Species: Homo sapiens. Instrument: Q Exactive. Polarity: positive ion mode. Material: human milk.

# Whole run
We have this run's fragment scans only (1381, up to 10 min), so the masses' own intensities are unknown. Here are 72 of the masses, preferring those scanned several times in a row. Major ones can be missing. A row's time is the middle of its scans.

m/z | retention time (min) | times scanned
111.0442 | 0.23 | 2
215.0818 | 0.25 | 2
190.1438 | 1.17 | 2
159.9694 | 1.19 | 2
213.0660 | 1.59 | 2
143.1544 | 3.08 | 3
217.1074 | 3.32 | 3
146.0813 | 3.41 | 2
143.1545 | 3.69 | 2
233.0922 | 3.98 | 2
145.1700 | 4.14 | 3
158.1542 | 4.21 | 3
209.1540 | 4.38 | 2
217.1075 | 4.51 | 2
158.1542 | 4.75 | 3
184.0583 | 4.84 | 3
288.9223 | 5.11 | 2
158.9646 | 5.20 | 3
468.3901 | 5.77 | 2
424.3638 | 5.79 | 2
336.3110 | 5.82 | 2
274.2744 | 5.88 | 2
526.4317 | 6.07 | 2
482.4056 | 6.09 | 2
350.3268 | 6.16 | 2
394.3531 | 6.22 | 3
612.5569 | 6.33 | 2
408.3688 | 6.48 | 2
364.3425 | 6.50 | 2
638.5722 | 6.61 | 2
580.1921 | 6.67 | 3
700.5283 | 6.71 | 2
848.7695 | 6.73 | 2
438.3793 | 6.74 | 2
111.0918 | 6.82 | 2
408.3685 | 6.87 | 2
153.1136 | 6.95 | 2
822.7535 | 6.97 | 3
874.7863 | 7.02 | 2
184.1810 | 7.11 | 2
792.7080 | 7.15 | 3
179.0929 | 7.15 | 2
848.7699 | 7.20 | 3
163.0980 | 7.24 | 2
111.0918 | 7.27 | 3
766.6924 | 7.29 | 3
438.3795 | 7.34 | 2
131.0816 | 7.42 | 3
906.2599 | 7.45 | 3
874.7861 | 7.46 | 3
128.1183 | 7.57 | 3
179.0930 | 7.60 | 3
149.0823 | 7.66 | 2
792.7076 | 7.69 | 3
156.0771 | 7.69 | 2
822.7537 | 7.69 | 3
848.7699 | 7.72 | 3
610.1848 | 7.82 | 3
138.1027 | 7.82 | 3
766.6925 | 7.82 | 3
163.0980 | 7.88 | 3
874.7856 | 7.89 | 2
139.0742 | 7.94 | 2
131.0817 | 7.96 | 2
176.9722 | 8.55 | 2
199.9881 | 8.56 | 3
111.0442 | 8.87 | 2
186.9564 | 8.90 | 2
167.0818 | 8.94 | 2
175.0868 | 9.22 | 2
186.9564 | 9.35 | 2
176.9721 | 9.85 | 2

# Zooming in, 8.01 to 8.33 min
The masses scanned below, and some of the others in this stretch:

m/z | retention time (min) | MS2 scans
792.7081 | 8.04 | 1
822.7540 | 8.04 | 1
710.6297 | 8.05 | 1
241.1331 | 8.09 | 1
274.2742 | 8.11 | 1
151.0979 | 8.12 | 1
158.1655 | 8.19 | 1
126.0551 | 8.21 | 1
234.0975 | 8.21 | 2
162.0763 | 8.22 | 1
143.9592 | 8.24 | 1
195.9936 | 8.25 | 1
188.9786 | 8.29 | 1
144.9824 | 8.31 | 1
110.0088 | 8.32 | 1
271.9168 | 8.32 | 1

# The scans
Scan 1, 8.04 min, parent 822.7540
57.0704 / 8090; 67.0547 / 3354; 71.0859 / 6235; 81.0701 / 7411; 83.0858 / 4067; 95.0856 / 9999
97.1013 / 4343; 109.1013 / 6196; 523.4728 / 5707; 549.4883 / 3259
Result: triacylglycerol; TG 48:1; C51H96O6; [M+NH4]+.
Peak formulas, by exact mass: 549.4883 = C35H65O4+; 523.4728 = C33H63O4+; 109.1013 = C8H13+; 97.1013 = C7H13+; 95.0856 = C7H11+; 83.0858 = C6H11+; 81.0701 = C6H9+; 71.0859 = C5H11+; 67.0547 = C5H7+; 57.0704 = C4H9+

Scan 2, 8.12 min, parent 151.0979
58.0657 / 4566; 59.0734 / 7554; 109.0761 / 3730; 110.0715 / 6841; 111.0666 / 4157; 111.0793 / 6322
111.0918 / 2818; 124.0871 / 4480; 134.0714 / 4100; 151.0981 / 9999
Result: Ion formula probably C7H11N4+.
Peak formulas, by exact mass: 151.0981 = C7H11N4+ (precursor); 134.0714 = C7H8N3+ (loss of NH3); 124.0871 = C6H10N3+ (loss of HCN); 111.0918 = C6H11N2+ (loss of CN2); 111.0666 = C4H7N4+ (loss of C3H4); 110.0715 = C5H8N3+ (loss of C2H3N); 109.0761 = C6H9N2+ (loss of CH2N2); 58.0657 = C3H8N+ (loss of C4H3N3)

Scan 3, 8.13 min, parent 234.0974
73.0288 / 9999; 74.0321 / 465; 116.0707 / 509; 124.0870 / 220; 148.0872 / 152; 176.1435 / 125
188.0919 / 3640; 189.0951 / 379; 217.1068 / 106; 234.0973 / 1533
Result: Ion formula C9H16NO6+; adduct and structure open.
Peak formulas, by exact mass: 234.0973 = C9H16NO6+ (precursor); 188.0919 = C8H14NO4+ (loss of CH2O2); 116.0707 = C5H10NO2+; 73.0288 = C3H5O2+
Candidates for C9H15NO6 [M+H]+, with the chance of each: 2-[bis(2-formyloxyethyl)amino]ethyl formate, O=COCCN(CCOC=O)CCOC=O, p=0.42; 3-[bis(2-formyloxyethyl)amino]propanoic acid, O=COCCN(CCOC=O)CCC(=O)O, p=0.05; 3-[bis(2-carboxyethyl)amino]propanoic acid, O=C(O)CCN(CCC(=O)O)CCC(=O)O, p=0.04; something else, p=0.49

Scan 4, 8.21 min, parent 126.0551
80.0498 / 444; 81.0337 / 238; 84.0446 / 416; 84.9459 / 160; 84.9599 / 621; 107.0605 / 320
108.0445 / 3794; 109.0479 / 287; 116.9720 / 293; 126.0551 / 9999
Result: Likely formula C6H7NO2 ([M+H]+, ion C6H8NO2+). Class: Phenols.
Peak formulas, by exact mass: 126.0551 = C6H8NO2+ (precursor); 108.0445 = C6H6NO+ (loss of H2O); 84.0446 = C4H6NO+ (loss of C2H2O); 81.0337 = C5H5O+ (loss of CH3NO); 80.0498 = C5H6N+ (loss of CH2O2)
Candidates for C6H7NO2 [M+H]+, with the chance of each: 4-aminobenzene-1,3-diol, Nc1ccc(O)cc1O, p=0.07; 4-Aminocatechol, Nc1ccc(O)c(O)c1, p=0.07; 3-aminobenzene-1,2-diol, Nc1cccc(O)c1O, p=0.07; 2-aminobenzene-1,3-diol, Nc1c(O)cccc1O, p=0.05; aminohydroquinone, Nc1cc(O)ccc1O, p=0.04; something else, p=0.70

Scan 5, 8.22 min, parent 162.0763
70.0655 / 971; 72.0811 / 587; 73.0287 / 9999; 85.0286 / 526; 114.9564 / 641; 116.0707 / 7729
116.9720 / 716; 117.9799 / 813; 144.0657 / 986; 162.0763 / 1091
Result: Ion formula C6H12NO4+; adduct and structure open.
Peak formulas, by exact mass: 162.0763 = C6H12NO4+ (precursor); 144.0657 = C6H10NO3+ (loss of H2O); 116.0707 = C5H10NO2+ (loss of CH2O2); 85.0286 = C4H5O2+ (loss of C2H7NO2); 73.0287 = C3H5O2+ (loss of C3H7NO2); 72.0811 = C4H10N+ (loss of C2H2O4); 70.0655 = C4H8N+ (loss of C2H4O4)

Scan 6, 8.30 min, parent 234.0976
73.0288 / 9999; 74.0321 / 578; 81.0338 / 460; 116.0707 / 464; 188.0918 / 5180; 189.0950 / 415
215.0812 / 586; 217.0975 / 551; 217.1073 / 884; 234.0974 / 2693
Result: Ion formula C9H16NO6+; adduct and structure open.
Peak formulas, by exact mass: 234.0974 = C9H16NO6+ (precursor); 188.0918 = C8H14NO4+ (loss of CH2O2); 116.0707 = C5H10NO2+; 81.0338 = C5H5O+; 73.0288 = C3H5O2+
Candidates for C9H15NO6 [M+H]+, with the chance of each: 2-[bis(2-formyloxyethyl)amino]ethyl formate, O=COCCN(CCOC=O)CCOC=O, p=0.42; 3-[bis(2-formyloxyethyl)amino]propanoic acid, O=COCCN(CCOC=O)CCC(=O)O, p=0.05; 3-[bis(2-carboxyethyl)amino]propanoic acid, O=C(O)CCN(CCC(=O)O)CCC(=O)O, p=0.04; something else, p=0.49

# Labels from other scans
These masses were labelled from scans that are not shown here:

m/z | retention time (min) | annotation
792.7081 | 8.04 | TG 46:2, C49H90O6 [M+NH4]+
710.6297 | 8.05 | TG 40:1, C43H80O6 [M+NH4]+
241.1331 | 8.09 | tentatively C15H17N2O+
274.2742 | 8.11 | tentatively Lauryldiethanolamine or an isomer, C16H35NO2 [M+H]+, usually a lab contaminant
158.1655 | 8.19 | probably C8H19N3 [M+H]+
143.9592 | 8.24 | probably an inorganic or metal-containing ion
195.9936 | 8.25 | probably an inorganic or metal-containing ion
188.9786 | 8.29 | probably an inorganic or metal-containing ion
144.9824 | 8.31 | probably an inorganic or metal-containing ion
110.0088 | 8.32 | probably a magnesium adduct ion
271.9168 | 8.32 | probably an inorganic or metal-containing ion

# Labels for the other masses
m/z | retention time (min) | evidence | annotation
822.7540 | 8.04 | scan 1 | TG 48:1, C51H96O6 [M+NH4]+
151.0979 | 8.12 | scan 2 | tentatively C7H11N4+
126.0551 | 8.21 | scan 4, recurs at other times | probably C6H7NO2 [M+H]+ (perhaps background, or a peak's tail)
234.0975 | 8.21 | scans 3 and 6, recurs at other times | C9H16NO6+ (perhaps background, or a peak's tail)
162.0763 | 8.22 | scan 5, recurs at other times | C6H12NO4+ (perhaps background, or a peak's tail)